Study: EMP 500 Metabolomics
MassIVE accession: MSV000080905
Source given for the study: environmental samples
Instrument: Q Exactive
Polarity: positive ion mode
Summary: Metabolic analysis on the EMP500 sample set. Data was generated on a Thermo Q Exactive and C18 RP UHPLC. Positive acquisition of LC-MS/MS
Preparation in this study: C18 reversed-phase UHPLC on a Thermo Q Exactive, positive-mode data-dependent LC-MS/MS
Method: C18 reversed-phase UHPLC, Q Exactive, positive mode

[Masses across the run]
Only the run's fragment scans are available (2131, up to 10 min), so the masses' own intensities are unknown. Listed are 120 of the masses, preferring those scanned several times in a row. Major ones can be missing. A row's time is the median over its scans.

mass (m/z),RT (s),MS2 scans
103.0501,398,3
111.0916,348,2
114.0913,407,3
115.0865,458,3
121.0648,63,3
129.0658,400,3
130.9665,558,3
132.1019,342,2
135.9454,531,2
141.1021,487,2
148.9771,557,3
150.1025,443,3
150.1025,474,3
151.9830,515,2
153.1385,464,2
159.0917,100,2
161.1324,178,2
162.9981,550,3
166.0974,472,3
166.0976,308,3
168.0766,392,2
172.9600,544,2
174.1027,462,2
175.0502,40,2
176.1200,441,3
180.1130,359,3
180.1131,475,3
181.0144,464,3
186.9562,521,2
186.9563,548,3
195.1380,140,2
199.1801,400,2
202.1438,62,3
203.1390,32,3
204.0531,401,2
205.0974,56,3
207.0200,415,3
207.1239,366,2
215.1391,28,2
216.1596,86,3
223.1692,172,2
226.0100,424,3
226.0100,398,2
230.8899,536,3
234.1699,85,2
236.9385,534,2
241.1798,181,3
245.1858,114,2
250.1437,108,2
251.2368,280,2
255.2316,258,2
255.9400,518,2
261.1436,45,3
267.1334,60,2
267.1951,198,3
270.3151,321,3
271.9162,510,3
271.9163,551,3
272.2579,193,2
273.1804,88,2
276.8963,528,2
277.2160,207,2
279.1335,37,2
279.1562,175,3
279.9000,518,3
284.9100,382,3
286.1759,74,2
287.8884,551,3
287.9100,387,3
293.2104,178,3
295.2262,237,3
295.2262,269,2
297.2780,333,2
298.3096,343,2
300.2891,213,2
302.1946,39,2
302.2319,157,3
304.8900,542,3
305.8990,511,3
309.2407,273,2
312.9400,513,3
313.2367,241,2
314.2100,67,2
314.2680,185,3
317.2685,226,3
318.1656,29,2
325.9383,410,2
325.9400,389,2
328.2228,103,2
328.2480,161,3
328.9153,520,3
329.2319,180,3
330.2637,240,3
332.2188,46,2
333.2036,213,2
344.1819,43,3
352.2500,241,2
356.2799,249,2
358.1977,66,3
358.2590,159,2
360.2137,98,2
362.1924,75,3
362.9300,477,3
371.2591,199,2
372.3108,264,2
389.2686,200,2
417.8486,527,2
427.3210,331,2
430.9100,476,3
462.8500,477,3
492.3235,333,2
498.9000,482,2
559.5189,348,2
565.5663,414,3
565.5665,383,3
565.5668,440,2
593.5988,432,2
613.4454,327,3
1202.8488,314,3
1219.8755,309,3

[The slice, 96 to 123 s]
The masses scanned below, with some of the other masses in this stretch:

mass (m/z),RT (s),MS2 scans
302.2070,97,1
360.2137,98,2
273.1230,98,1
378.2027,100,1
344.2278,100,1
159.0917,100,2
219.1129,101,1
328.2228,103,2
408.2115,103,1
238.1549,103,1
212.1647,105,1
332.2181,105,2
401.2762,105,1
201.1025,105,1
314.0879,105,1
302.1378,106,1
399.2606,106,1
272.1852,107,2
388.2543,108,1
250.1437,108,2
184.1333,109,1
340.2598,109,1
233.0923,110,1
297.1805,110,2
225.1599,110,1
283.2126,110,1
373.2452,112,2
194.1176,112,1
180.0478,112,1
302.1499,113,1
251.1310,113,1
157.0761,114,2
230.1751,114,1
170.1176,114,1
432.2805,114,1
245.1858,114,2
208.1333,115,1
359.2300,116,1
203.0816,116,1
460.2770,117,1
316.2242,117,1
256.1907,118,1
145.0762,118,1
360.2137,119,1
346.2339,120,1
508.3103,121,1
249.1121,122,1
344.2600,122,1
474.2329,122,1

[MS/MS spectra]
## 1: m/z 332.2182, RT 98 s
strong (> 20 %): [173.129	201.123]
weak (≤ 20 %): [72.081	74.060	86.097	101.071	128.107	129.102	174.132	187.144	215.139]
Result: Likely formula C15H29N3O5 ([M+H]+, ion C15H30N3O5+).
Chance of each structure for C15H29N3O5 [M+H]+:
Thr-Val-Leu, CC(C)CC(NC(=O)C(NC(=O)C(N)C(C)O)C(C)C)C(=O)O, p=0.20
Thr-Val-Ile, CCC(C)C(NC(=O)C(NC(=O)C(N)C(C)O)C(C)C)C(=O)O, p=0.14
not listed, p=0.66
Assigned peaks:
72.081: C4H10N+
74.060: C3H8NO+
86.097: C5H12N+
101.071: C4H9N2O+
128.107: C7H14NO+
129.102: C6H13N2O+
173.129: C8H17N2O2+
187.144: C9H19N2O2+
201.123: C9H17N2O3+

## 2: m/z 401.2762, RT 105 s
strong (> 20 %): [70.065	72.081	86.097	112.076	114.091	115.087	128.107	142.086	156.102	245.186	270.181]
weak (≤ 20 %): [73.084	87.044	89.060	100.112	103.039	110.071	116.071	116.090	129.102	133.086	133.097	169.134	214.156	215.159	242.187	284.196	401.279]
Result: Likely formula C19H36N4O5 ([M+H]+, ion C19H37N4O5+). A better scan would help confirm this.
Chance of each structure for C19H36N4O5 [M+H]+:
CCC(C)C(NC(=O)C(NC(=O)C(N)C(C)C)C(C)C)C(=O)NC(C)C(=O)O, p=0.11
CCC(C)C(NC(=O)C(C)NC(=O)C(NC(=O)C(N)C(C)C)C(C)C)C(=O)O (in silico), p=0.05
CC(C)CC(NC(=O)C(C)NC(=O)C(NC(=O)C(N)C(C)C)C(C)C)C(=O)O (in silico), p=0.04
not listed, p=0.80
Assigned peaks:
70.065: C4H8N+
72.081: C4H10N+
86.097: C5H12N+
87.044: C4H7O2+
100.112: C6H14N+
103.039: C4H7O3+
110.071: C5H8N3+
112.076: C6H10NO+
114.091: C6H12NO+
115.087: C5H11N2O+
116.071: C5H10NO2+
128.107: C7H14NO+
129.102: C6H13N2O+
133.097: C5H13N2O2+
142.086: C7H12NO2+
156.102: C8H14NO2+
214.156: C10H20N3O2+
242.187: C12H24N3O2+
245.186: C12H25N2O3+
270.181: C13H24N3O3+
284.196: C14H26N3O3+
401.279: precursor

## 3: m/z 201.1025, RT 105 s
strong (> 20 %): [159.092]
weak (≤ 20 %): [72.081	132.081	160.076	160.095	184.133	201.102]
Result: Composition C12H13N2O+; not identified further.
Assigned peaks:
132.081: C9H10N+ loss of C3H3NO
159.092: C10H11N2+ loss of C2H2O
160.076: C10H10NO+ loss of C2H3N
201.102: precursor

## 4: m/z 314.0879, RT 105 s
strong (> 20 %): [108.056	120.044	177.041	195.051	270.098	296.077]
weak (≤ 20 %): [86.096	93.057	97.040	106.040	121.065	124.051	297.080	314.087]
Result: [M+H]+ of C14H11N5O4; best candidate, uncertain: 4-[(2,4-dioxo-1H-pteridin-6-yl)methylamino]benzoic acid, O=C(O)c1ccc(NCc2cnc3[nH]c(=O)[nH]c(=O)c3n2)cc1. Class: Pteridines and derivatives.
Chance of each structure for C14H11N5O4 [M+H]+:
4-[(2,4-dioxo-1H-pteridin-6-yl)methylamino]benzoic acid, O=C(O)c1ccc(NCc2cnc3[nH]c(=O)[nH]c(=O)c3n2)cc1, p=0.68
not listed, p=0.32
Assigned peaks:
106.040: C5H4N3+
108.056: C5H6N3+
120.044: C7H6NO+
121.065: C8H9O+
124.051: C5H6N3O+
177.041: C7H5N4O2+
195.051: C7H7N4O3+
270.098: C13H12N5O2+ loss of CO2
296.077: C14H10N5O3+ loss of H2O
314.087: precursor

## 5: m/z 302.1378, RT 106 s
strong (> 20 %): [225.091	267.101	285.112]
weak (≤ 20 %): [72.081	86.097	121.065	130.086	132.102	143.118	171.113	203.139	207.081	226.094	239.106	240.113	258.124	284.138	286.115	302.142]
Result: Likely formula C17H16O4 ([M+NH4]+, ion C17H20NO4+).
Assigned peaks:
121.065: C8H9O+
225.091: C15H13O2+ loss of C2H7NO2
267.101: C17H15O3+ loss of H2O + NH3
285.112: C17H17O4+ loss of NH3
302.142: precursor

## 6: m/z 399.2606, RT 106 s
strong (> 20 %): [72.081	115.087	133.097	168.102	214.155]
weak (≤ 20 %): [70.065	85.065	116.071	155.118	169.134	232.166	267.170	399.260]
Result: Composition C19H35N4O5+; not identified further. Class: Carboxylic acids and derivatives.
Assigned peaks:
70.065: C4H8N+
72.081: C4H10N+
85.065: C5H9O+
115.087: C5H11N2O+
116.071: C5H10NO2+
133.097: C5H13N2O2+
155.118: C8H15N2O+
168.102: C9H14NO2+
169.134: C9H17N2O+
214.155: C10H20N3O2+
232.166: C10H22N3O3+
267.170: C14H23N2O3+
399.260: precursor

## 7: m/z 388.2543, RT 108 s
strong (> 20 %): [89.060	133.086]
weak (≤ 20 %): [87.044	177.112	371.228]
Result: C16H34O9, seen as [M+NH4]+; assigned to Octaethylene glycol, OCCOCCOCCOCCOCCOCCOCCOCCO. Class: Organooxygen compounds.
Chance of each structure for C16H34O9 [M+NH4]+:
Octaethylene glycol, OCCOCCOCCOCCOCCOCCOCCOCCO, p=0.90
not listed, p=0.10
Assigned peaks:
89.060: C4H9O2+ (piece *CCOCCO)
133.086: C6H13O3+ (piece *CCOCCOCCO)
177.112: C8H17O4+ (piece *CCOCCOCCOCCO)
371.228: C16H35O9+ loss of NH3

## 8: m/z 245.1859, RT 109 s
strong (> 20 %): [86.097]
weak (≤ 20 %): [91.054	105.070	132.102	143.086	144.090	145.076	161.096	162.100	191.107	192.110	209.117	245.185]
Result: Likely formula C12H24N2O3 ([M+H]+, ion C12H25N2O3+). Class: Carboxylic acids and derivatives.
Chance of each structure for C12H24N2O3 [M+H]+:
Leucylleucine, CC(C)CC(N)C(=O)NC(CC(C)C)C(=O)O, p=0.26
H-Leu-Ile-OH, CCC(C)C(NC(=O)C(N)CC(C)C)C(=O)O, p=0.09
H-Ile-Leu-OH, CCC(C)C(N)C(=O)NC(CC(C)C)C(=O)O, p=0.05
not listed, p=0.60
Assigned peaks:
86.097: C5H12N+
91.054: C7H7+
132.102: C6H14NO2+
245.185: precursor

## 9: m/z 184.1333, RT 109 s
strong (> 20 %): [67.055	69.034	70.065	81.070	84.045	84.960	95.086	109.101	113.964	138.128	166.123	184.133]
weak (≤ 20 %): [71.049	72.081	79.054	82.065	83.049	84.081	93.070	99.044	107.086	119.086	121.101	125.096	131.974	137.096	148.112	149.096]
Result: Likely formula C10H17NO2 ([M+H]+, ion C10H18NO2+).
Assigned peaks:
67.055: C5H7+
69.034: C4H5O+
70.065: C4H8N+
71.049: C4H7O+
72.081: C4H10N+
79.054: C6H7+
81.070: C6H9+
82.065: C5H8N+
83.049: C5H7O+
84.045: C4H6NO+
84.081: C5H10N+
93.070: C7H9+ loss of C3H9NO2
95.086: C7H11+ loss of C3H7NO2
99.044: C5H7O2+ loss of C5H11N
107.086: C8H11+ loss of C2H7NO2
109.101: C8H13+ loss of C2H5NO2
119.086: C9H11+
121.101: C9H13+ loss of CH5NO2
125.096: C8H13O+ loss of C2H5NO
137.096: C9H13O+ loss of CH5NO
138.128: C9H16N+ loss of CH2O2
148.112: C10H14N+ loss of 2 H2O
149.096: C10H13O+ loss of H2O + NH3
166.123: C10H16NO+ loss of H2O
184.133: precursor

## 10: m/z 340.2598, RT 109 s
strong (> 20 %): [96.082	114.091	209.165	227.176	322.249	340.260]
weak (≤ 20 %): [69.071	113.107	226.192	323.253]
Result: Composition C18H34N3O3+; not identified further. Class: Lactams.
Assigned peaks:
113.107: C6H13N2+
114.091: C6H12NO+
209.165: C12H21N2O+
226.192: C12H24N3O+
227.176: C12H23N2O2+
322.249: C18H32N3O2+ loss of H2O
340.260: precursor

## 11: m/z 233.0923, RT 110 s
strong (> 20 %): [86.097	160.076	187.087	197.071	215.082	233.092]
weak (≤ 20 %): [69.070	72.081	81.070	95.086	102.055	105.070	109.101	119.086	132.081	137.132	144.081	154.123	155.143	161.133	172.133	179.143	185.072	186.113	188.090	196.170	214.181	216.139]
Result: Composition C12H13N2O3+; not identified further.
Chance of each structure for C12H12N2O3 [M+H]+:
4-(4-oxo-3,4-dihydroquinazolin-2-yl)butanoic acid, O=C(O)CCCc1nc2ccccc2c(=O)[nH]1, p=0.21
not listed, p=0.79
Assigned peaks:
69.070: C5H9+
81.070: C6H9+
102.055: C4H8NO2+
105.070: C8H9+
119.086: C9H11+
132.081: C9H10N+
144.081: C10H10N+ loss of C2H3NO3
160.076: C10H10NO+ loss of C2H3NO2
185.072: C11H9N2O+ loss of CH4O2
187.087: C11H11N2O+ loss of CH2O2
197.071: C12H9N2O+ loss of 2 H2O
215.082: C12H11N2O2+ loss of H2O
233.092: precursor

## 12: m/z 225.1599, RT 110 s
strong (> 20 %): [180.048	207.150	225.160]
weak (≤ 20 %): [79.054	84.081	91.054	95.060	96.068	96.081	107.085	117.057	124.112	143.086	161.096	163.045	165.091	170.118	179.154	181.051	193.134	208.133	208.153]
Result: Likely formula C12H20N2O2 ([M+H]+, ion C12H21N2O2+).
Assigned peaks:
84.081: C5H10N+
91.054: C7H7+
96.081: C6H10N+
124.112: C8H14N+
143.086: C11H11+
161.096: C11H13O+
170.118: C9H16NO2+ loss of C3H5N
179.154: C11H19N2+ loss of CH2O2
193.134: C11H17N2O+ loss of CH4O
207.150: C12H19N2O+ loss of H2O
208.133: C12H18NO2+ loss of NH3
225.160: precursor

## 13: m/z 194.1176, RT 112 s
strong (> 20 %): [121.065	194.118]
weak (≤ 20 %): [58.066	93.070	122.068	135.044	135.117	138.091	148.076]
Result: Likely formula C11H15NO2 ([M+H]+, ion C11H16NO2+).
Chance of each structure for C11H15NO2 [M+H]+:
N-[2-(4-hydroxyphenyl)ethyl]propanamide, CCC(=O)NCCc1ccc(O)cc1, p=0.21
not listed, p=0.79
Assigned peaks:
58.066: C3H8N+
93.070: C7H9+
121.065: C8H9O+ loss of C3H7NO
135.044: C8H7O2+ loss of C3H9N
138.091: C8H12NO+ loss of C3H4O
194.118: precursor

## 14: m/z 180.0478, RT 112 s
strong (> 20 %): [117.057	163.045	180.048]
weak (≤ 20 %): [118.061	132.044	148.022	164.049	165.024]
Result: Composition C9H10NOS+; not identified further. Class: Indoles and derivatives.
Assigned peaks:
117.057: C8H7N+•
132.044: C8H6NO+ loss of CH4S
148.022: C8H6NS+ loss of CH4O
163.045: C9H9NS+•
165.024: C8H7NOS+•
180.048: precursor

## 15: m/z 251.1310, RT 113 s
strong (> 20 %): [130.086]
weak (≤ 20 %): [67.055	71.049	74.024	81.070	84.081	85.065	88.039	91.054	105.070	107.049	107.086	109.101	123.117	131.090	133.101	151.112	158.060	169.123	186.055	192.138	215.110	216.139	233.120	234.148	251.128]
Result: Neutral losses: H2O to 233.120. Small ions: 133.101 C10H13+, 123.117 C9H15+, 109.101 C8H13+, 85.065 C5H9O+, 84.081 C5H10N+, 81.070 C6H9+, 71.049 C4H7O+. Formula: undetermined. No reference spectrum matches.

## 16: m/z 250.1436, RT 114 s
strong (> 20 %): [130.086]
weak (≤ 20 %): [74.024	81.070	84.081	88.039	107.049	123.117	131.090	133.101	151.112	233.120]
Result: Composition C14H20NO3+; not identified further.
Assigned peaks:
74.024: C2H4NO2+
84.081: C5H10N+
88.039: C3H6NO2+
107.049: C7H7O+
130.086: C6H12NO2+

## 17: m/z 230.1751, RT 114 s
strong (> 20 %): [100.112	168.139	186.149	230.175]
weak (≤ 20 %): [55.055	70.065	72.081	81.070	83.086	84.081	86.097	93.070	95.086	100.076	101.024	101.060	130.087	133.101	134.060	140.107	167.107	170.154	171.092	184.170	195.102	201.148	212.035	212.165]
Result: Best ion formula, uncertain: C12H24NO3+.
Assigned peaks:
70.065: C4H8N+
72.081: C4H10N+
81.070: C6H9+
83.086: C6H11+
84.081: C5H10N+
86.097: C5H12N+
93.070: C7H9+
95.086: C7H11+
100.076: C5H10NO+
100.112: C6H14N+
101.024: C4H5O3+
130.087: C6H12NO2+
133.101: C10H13+
140.107: C8H14NO+ loss of C4H10O2
167.107: C10H15O2+
168.139: C10H18NO+ loss of C2H6O2
170.154: C10H20NO+ loss of C2H4O2
184.170: C11H22NO+ loss of CH2O2
186.149: C10H20NO2+ loss of C2H4O
201.148: C11H21O3+ loss of CH3N
212.165: C12H22NO2+ loss of H2O
230.175: precursor

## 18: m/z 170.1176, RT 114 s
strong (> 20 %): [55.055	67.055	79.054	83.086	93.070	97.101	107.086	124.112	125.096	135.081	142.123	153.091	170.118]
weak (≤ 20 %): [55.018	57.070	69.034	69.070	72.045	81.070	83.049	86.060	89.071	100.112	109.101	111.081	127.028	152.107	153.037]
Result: Composition C9H16NO2+; not identified further.
Chance of each structure for C9H17NO3 [M+H-H2O]+:
9-amino-9-oxononanoic acid, NC(=O)CCCCCCCC(=O)O, p=0.10
not listed, p=0.90
Assigned peaks:
55.018: C3H3O+
55.055: C4H7+
57.070: C4H9+
67.055: C5H7+
69.034: C4H5O+
69.070: C5H9+
72.045: C3H6NO+ loss of C6H10O
79.054: C6H7+ loss of C3H9NO2
81.070: C6H9+ loss of C3H7NO2
83.049: C5H7O+ loss of C4H9NO
83.086: C6H11+ loss of C3H5NO2
86.060: C4H8NO+ loss of C5H8O
93.070: C7H9+ loss of C2H7NO2
97.101: C7H13+ loss of C2H3NO2
100.112: C6H14N+ loss of C3H2O2
107.086: C8H11+ loss of CH5NO2
109.101: C8H13+ loss of CH3NO2
111.081: C7H11O+ loss of C2H5NO
124.112: C8H14N+ loss of CH2O2
125.096: C8H13O+ loss of CH3NO
135.081: C9H11O+ loss of H2O + NH3
142.123: C8H16NO+ loss of CO
152.107: C9H14NO+ loss of H2O
153.091: C9H13O2+ loss of NH3
170.118: precursor

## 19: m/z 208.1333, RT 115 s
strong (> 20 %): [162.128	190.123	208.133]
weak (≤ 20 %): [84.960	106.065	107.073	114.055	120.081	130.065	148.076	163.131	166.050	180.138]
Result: Composition C12H18NO2+; not identified further. Class: Pyridines and derivatives.
Assigned peaks:
106.065: C7H8N+
114.055: C5H8NO2+ loss of C7H10
120.081: C8H10N+ loss of C4H8O2
148.076: C9H10NO+ loss of C3H8O
162.128: C11H16N+ loss of CH2O2
180.138: C11H18NO+ loss of CO
190.123: C12H16NO+ loss of H2O
208.133: precursor

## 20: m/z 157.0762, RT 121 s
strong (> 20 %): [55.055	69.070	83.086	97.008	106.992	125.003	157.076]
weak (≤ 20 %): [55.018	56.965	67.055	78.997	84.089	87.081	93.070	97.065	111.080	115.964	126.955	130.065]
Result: Best ion formula, uncertain: C10H9N2+. The call may need more than this one scan.

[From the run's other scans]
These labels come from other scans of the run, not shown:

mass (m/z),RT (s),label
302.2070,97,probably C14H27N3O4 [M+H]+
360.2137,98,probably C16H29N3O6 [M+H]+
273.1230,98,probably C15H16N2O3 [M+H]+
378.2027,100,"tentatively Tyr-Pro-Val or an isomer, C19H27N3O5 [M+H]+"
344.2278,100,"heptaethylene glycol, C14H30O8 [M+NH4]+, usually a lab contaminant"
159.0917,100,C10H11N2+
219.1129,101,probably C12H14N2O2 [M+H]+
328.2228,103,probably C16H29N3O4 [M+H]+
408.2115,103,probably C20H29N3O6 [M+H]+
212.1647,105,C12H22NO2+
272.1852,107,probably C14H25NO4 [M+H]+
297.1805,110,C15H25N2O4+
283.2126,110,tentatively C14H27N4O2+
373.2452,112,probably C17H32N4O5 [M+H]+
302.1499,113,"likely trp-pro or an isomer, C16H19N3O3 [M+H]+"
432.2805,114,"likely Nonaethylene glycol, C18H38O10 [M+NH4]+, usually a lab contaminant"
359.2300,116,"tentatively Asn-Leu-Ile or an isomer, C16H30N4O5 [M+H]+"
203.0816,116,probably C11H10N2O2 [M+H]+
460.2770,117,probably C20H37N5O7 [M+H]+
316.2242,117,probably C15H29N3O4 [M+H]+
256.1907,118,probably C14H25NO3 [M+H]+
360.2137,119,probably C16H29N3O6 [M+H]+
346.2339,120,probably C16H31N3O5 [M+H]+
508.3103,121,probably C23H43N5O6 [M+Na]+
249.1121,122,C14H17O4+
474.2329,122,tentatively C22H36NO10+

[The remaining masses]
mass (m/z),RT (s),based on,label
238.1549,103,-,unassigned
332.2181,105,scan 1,probably C15H29N3O5 [M+H]+
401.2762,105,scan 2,probably C19H36N4O5 [M+H]+
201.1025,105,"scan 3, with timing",probably [M+H-H2O]+ of the molecule that gives 219.1129 (C12H14N2O2)
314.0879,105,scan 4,"tentatively 4-[(2,4-dioxo-1H-pteridin-6-yl)methylamino]benzoic acid, C14H11N5O4 [M+H]+"
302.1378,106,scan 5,probably C17H16O4 [M+NH4]+
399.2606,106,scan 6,C19H35N4O5+
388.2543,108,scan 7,"Octaethylene glycol, C16H34O9 [M+NH4]+, usually a lab contaminant"
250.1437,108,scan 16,C14H20NO3+
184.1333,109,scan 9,probably C10H17NO2 [M+H]+
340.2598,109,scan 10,C18H34N3O3+
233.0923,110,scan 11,C12H13N2O3+
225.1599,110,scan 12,probably C12H20N2O2 [M+H]+
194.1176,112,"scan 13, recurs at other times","probably C11H15NO2 [M+H]+ (perhaps background, or a peak's tail)"
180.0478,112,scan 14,C9H10NOS+
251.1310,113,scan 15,unassigned
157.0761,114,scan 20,tentatively C10H9N2+
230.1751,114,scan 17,tentatively C12H24NO3+
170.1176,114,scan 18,C9H16NO2+
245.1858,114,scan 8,probably C12H24N2O3 [M+H]+
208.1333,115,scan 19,C12H18NO2+
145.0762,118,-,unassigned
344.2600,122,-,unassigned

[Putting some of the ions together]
- At 101 s, 2 masses probably come from one molecule, C12H14N2O2: 219.1129 [M+H]+ and 201.1025 [M+H-H2O]+.